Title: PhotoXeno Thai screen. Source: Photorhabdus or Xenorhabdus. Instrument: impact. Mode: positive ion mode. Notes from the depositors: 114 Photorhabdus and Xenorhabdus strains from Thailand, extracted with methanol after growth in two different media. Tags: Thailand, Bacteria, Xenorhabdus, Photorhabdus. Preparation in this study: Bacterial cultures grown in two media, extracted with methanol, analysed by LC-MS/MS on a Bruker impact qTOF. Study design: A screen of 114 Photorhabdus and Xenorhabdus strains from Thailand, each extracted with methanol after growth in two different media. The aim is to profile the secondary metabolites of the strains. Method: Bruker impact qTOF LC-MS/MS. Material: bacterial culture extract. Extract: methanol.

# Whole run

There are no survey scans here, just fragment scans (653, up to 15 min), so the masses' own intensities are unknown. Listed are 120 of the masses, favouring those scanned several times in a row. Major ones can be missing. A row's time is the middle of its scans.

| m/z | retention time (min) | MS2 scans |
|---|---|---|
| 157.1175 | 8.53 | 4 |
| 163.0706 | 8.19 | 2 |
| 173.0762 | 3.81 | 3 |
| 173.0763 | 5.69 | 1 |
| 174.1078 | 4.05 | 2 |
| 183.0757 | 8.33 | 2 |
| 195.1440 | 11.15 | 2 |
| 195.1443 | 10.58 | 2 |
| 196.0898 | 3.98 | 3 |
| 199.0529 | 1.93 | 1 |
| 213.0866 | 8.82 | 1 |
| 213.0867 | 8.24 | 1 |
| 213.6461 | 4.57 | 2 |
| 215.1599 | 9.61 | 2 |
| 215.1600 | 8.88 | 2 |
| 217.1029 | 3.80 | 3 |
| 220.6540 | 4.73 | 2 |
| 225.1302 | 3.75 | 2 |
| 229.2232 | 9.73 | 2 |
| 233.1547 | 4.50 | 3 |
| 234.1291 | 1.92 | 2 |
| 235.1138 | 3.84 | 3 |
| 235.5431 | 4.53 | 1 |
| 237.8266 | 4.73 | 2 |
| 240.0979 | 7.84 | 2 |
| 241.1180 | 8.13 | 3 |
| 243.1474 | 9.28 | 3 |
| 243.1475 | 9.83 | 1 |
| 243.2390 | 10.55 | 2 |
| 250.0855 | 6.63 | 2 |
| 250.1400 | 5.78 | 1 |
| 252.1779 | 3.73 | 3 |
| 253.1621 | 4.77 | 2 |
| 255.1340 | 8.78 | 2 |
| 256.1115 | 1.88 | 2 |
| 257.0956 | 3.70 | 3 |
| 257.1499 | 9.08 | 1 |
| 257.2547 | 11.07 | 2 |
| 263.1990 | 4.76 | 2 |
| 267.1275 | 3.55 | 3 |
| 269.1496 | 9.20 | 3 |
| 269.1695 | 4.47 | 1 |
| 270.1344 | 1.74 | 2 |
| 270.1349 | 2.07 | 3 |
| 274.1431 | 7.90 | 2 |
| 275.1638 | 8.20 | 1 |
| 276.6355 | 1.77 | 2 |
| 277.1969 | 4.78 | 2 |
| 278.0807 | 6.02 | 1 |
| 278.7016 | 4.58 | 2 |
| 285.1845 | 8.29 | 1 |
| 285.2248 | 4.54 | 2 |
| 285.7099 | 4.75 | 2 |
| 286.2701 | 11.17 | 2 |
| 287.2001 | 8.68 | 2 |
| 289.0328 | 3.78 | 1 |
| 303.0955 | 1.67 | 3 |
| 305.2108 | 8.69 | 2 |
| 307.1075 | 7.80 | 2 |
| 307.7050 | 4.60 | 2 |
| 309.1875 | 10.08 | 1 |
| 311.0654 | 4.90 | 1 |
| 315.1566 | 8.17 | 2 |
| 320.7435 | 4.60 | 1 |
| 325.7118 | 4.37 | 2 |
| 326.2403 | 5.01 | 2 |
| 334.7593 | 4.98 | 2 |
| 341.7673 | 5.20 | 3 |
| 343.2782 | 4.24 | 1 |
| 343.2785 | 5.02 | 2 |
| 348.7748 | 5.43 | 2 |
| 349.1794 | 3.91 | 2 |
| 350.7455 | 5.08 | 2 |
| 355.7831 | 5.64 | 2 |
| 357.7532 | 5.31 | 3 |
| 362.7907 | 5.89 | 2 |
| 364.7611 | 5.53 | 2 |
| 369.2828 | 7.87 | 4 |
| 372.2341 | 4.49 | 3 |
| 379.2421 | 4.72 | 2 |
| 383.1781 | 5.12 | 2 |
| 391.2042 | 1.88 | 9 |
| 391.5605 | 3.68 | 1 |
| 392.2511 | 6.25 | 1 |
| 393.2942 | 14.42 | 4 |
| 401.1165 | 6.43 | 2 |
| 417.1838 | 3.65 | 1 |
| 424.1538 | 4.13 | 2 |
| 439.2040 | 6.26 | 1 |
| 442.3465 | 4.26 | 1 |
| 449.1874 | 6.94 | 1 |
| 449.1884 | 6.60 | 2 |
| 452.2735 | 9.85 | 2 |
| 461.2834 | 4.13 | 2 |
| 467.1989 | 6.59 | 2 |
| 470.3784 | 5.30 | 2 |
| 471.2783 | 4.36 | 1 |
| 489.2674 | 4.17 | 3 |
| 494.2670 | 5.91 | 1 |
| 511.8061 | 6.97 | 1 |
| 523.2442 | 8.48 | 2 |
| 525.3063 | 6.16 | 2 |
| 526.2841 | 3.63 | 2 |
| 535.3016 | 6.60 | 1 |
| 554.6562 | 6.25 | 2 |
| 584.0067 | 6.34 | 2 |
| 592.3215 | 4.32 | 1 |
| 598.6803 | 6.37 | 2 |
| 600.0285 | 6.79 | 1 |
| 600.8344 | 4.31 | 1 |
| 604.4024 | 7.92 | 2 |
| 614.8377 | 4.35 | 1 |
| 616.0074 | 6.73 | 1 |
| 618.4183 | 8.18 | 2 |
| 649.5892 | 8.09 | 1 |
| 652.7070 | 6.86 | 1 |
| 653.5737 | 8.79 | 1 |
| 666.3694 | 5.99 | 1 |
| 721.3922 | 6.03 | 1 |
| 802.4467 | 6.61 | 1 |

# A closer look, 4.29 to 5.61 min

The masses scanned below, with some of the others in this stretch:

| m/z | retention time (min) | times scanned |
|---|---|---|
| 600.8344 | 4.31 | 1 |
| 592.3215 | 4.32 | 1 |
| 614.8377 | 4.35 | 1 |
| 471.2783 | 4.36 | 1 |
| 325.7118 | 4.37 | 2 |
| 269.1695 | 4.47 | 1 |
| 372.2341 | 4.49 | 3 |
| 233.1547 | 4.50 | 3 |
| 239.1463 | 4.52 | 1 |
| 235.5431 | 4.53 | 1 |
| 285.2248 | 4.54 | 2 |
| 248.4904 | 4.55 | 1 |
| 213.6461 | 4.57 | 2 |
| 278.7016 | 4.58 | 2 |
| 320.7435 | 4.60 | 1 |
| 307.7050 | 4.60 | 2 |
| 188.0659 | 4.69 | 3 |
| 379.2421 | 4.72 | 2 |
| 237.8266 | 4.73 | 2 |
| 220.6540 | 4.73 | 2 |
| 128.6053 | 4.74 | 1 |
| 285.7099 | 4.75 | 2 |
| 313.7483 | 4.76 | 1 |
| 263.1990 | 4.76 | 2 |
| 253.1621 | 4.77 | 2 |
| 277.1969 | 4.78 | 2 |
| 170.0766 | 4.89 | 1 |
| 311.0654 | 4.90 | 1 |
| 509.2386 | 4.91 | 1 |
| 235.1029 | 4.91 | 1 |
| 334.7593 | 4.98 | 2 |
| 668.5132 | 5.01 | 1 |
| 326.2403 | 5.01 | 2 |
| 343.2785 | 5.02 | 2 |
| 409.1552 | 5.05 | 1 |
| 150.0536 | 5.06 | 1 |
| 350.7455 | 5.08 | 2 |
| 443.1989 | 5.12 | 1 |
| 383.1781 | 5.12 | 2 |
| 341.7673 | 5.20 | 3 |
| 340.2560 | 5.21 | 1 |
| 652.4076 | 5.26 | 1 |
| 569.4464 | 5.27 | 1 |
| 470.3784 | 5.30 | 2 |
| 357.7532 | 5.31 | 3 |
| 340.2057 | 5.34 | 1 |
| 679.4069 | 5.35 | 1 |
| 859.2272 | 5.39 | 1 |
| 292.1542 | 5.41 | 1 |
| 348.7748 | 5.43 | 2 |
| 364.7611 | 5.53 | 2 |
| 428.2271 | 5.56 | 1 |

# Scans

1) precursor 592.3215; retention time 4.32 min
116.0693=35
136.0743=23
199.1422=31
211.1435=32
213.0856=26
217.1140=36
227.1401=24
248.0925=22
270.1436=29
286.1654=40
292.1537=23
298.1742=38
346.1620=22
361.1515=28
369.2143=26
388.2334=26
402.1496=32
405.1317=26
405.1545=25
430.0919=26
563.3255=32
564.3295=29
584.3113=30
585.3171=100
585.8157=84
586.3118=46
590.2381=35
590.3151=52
Neutral losses: CO to 564.3295. Small ions: 116.0693 C5H10NO2+. Formula: undetermined. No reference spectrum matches.

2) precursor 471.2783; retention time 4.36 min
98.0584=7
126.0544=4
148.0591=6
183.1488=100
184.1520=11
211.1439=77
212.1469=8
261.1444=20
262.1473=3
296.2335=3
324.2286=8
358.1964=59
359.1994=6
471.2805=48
Likely formula C22H38N4O7 ([M+H]+, ion C22H39N4O7+). (p = 0.98).
Peak formulas, by exact mass: 471.2805 C22H39N4O7+ precursor | 211.1439 C11H19N2O2+ | 183.1488 C10H19N2O+ | 148.0591 C5H10NO4+ | 126.0544 C6H8NO2+ | 98.0584 C5H8NO+

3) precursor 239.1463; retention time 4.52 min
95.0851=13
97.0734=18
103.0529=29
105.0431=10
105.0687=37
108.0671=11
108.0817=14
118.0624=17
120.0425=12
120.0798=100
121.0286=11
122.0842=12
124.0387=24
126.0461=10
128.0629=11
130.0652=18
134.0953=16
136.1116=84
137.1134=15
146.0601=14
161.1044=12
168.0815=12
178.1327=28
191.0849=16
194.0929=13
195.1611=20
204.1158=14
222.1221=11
Candidate ion formulas, none certain: C11H19N4O2+, score 0.39. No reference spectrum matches.

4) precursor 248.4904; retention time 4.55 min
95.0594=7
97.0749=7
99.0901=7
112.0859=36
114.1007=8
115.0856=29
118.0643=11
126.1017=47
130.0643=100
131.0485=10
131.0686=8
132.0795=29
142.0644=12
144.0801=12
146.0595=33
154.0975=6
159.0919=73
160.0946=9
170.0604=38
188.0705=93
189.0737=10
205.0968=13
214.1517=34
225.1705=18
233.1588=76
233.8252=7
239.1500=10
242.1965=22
Formula: undetermined. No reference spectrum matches.

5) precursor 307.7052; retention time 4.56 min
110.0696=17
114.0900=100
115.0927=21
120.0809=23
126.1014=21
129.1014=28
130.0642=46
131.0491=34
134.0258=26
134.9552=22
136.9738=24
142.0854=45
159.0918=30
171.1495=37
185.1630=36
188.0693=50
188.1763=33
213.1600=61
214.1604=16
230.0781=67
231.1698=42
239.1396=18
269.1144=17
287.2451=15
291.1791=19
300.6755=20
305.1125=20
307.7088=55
Formula: undetermined. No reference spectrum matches.

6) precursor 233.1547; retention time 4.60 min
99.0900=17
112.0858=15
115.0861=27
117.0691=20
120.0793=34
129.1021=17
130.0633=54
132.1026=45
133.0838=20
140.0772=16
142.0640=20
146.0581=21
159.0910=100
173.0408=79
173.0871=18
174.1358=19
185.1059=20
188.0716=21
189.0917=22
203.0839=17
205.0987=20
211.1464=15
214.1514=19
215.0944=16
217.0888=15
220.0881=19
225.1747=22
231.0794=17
Formula: undetermined. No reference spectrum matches.

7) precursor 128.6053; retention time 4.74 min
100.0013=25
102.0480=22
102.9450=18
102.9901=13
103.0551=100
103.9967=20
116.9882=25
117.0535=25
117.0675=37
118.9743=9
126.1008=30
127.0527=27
Formula: undetermined. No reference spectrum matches.

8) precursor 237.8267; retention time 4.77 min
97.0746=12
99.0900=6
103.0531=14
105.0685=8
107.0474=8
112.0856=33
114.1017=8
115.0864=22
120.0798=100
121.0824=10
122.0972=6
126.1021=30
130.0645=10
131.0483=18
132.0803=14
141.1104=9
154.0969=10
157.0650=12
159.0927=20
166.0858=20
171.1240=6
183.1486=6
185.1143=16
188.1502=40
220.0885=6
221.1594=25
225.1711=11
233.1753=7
Formula: undetermined. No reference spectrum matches.

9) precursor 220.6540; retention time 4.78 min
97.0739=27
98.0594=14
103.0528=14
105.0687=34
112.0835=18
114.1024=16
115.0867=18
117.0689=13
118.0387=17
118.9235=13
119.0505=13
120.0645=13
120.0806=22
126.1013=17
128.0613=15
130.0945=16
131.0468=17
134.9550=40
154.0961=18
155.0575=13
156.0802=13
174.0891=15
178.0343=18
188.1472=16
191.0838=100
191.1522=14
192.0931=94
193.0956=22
Formula: undetermined. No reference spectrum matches.

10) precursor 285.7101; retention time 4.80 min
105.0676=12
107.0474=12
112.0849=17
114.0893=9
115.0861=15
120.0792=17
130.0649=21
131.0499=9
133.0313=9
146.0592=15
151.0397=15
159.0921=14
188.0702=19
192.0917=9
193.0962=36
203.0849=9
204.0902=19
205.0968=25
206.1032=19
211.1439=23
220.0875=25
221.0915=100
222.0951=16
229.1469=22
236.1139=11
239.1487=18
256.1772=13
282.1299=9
Formula: undetermined. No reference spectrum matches.

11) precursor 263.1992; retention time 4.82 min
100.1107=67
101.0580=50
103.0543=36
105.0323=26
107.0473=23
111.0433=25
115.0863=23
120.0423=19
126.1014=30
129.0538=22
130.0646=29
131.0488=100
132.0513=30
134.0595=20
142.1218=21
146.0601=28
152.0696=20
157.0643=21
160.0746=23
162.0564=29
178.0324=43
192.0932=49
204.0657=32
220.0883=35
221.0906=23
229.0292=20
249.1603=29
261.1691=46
Small ions: 115.0863 C5H11N2O+, 100.1107 C6H14N+. Formula: undetermined. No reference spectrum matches.

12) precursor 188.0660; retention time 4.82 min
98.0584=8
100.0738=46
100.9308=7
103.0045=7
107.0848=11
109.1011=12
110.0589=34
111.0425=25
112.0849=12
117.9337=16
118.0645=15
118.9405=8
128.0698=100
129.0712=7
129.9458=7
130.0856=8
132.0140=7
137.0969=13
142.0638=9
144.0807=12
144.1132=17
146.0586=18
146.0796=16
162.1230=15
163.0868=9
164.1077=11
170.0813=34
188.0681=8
Candidate ion formulas, none certain: C6H10N3O4+, score 0.40. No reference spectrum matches.

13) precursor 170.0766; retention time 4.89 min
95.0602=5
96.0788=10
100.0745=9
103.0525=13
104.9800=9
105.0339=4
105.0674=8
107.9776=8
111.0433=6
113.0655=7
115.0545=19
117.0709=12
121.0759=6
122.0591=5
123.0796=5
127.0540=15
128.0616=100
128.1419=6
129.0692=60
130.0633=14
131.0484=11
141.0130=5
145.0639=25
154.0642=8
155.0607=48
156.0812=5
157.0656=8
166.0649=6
Formula: undetermined. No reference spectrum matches.

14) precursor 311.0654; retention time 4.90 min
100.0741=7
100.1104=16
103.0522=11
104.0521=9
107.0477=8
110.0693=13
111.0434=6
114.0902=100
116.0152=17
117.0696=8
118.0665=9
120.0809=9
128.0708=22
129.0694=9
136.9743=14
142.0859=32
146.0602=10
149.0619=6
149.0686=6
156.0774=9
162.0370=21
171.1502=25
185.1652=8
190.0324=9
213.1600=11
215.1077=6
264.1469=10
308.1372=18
Small ions: 100.1104 C6H14N+. Formula: undetermined. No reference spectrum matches.

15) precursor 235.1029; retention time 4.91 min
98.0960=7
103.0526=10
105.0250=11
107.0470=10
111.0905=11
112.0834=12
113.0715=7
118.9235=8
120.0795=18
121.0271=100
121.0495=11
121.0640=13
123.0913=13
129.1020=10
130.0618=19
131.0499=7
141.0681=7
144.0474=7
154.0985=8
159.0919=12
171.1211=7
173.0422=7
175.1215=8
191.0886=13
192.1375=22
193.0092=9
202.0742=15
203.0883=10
Small ions: 98.0960 C6H12N+. Formula: undetermined. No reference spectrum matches.

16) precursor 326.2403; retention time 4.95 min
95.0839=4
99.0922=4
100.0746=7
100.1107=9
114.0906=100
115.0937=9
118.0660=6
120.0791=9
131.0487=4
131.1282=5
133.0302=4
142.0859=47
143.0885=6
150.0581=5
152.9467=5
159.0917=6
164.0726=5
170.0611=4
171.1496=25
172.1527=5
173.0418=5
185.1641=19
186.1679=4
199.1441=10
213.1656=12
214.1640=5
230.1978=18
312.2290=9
Small ions: 131.1282 C5H15N4+, 100.1107 C6H14N+. Candidate ion formulas, none certain: C17H32N3O3+, score 0.23. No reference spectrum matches.

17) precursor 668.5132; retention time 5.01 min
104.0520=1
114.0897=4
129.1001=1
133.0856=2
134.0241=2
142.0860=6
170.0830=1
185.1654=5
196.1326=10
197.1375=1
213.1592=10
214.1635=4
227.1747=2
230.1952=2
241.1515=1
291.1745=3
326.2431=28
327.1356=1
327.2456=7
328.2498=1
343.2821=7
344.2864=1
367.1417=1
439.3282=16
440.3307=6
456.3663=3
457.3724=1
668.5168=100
Ion formula C33H66N9O5+; adduct and structure open. (p = 0.98).
Peak formulas, by exact mass: 668.5168 C33H66N9O5+ precursor | 230.1952 C10H24N5O+ | 227.1747 C12H23N2O2+ | 213.1592 C11H21N2O2+ | 196.1326 C11H18NO2+ | 185.1654 C10H21N2O+ | 142.0860 C7H12NO2+ | 134.0241 C7H4NO2+ | 114.0897 C6H12NO+

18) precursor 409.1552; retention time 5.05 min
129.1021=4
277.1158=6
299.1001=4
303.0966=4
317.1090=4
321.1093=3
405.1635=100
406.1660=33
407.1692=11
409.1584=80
Ion formula probably C17H26N2NaO8+. Another ion of the same compound would help confirm this. Much of the strong signal is not assigned to this ion.

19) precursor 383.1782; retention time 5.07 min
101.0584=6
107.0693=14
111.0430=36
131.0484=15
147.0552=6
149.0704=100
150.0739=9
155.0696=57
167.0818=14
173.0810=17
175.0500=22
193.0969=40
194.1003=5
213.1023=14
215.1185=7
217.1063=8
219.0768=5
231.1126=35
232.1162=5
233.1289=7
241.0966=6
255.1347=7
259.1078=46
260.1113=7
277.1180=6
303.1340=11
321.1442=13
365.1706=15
Likely formula C18H26N2O7 ([M+H]+, ion C18H27N2O7+). A better scan would help confirm this. (p = 0.84).
Peak formulas, by exact mass: 365.1706 C18H25N2O6+ (loss of H2O) | 321.1442 C16H21N2O5+ (loss of C2H6O2) | 303.1340 C16H19N2O4+ | 277.1180 C14H17N2O4+ (loss of C4H10O3) | 233.1289 C13H17N2O2+ (loss of C5H10O5) | 231.1126 C13H15N2O2+ (loss of C5H12O5) | 217.1063 C10H17O5+ (loss of C8H10N2O2) | 215.1185 C13H15N2O+ (loss of C5H12O6) | 193.0969 C10H13N2O2+ (loss of C8H14O5) | 175.0500 C9H7N2O2+ | 173.0810 C8H13O4+ | 167.0818 C8H11N2O2+ | 155.0696 C8H11O3+ | 149.0704 C8H9N2O+ | 147.0552 C8H7N2O+ | 131.0484 C9H7O+ | 111.0430 C6H7O2+ | 107.0693 C4H11O3+ | 101.0584 C5H9O2+

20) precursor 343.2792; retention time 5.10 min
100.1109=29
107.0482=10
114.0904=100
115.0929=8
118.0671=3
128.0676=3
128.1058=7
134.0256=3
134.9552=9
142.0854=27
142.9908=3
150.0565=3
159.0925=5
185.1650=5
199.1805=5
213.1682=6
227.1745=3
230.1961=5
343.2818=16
Ion formula probably C16H35N6O2+. A better scan would help confirm this. (p = 0.69).
Peak formulas, by exact mass: 343.2818 C16H35N6O2+ precursor | 230.1961 C10H24N5O+ (loss of C6H11NO) | 213.1682 C10H21N4O+ (loss of C6H14N2O) | 199.1805 C11H23N2O+ (loss of C5H12N4O) | 185.1650 C10H21N2O+ (loss of C6H14N4O) | 159.0925 C10H11N2+ | 142.0854 C7H12NO2+ | 128.1058 C7H14NO+ | 114.0904 C6H12NO+ | 107.0482 C7H7O+ | 100.1109 C6H14N+

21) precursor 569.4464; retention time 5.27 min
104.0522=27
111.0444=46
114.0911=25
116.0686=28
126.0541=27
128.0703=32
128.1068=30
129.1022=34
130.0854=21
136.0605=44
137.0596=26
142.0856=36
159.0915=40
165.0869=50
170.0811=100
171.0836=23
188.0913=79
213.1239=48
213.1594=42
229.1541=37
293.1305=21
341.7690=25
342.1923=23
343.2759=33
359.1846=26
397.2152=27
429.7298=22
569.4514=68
Small ions: 116.0686 C5H10NO2+. Candidate ion formulas, none certain: C32H61N2O6+, score 0.11. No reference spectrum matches.

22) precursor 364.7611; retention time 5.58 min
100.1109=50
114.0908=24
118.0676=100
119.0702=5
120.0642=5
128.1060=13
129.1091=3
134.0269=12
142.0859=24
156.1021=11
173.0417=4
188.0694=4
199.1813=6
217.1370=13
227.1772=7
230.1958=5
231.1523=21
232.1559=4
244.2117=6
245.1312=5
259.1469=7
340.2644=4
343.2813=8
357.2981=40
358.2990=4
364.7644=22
Small ions: 120.0642 C4H10NO3+, 100.1109 C6H14N+. Formula: undetermined. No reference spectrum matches.

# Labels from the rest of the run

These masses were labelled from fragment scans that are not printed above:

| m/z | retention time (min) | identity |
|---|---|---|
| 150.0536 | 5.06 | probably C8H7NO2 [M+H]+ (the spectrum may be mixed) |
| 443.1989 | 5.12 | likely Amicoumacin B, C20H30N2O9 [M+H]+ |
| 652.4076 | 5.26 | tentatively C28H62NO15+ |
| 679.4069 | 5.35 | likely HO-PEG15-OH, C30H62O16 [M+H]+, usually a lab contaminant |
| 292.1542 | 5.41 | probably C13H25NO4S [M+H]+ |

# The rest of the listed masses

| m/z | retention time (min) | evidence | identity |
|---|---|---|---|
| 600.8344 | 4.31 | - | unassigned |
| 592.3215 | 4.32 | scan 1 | unassigned |
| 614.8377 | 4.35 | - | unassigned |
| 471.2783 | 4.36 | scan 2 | probably C22H38N4O7 [M+H]+ |
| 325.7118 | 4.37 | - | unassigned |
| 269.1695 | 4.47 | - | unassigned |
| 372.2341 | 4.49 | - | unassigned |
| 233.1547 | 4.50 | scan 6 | unassigned |
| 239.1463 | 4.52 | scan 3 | unassigned |
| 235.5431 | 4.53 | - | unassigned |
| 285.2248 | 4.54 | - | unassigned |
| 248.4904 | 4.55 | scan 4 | unassigned |
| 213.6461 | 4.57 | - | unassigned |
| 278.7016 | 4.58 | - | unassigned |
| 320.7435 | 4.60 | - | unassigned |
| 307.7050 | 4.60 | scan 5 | unassigned |
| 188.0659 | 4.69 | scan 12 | unassigned |
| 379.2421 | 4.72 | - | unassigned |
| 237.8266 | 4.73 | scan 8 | unassigned |
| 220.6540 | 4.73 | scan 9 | unassigned |
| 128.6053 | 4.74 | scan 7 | unassigned |
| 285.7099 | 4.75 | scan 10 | unassigned |
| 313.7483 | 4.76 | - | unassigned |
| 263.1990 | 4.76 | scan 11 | unassigned |
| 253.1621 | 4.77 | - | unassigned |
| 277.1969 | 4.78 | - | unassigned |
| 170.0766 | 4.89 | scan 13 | unassigned |
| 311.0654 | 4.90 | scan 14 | unassigned |
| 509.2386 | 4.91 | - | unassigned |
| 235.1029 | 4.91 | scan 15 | unassigned |
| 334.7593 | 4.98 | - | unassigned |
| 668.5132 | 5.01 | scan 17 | C33H66N9O5+ |
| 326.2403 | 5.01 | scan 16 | unassigned |
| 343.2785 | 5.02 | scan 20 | tentatively C16H35N6O2+ |
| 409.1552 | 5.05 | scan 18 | tentatively C17H26N2NaO8+ (the spectrum may be mixed) |
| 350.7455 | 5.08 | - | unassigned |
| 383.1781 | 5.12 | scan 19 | probably C18H26N2O7 [M+H]+ |
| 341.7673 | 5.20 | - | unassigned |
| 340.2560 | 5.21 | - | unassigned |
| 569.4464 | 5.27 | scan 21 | unassigned |
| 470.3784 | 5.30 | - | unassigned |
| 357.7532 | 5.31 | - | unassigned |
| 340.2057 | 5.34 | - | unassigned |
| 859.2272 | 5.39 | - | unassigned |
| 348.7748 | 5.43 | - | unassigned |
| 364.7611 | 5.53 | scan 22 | unassigned |
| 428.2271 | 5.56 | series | likely a PEG-type polymer or detergent, one of a series 44.026 Da apart in neutral mass |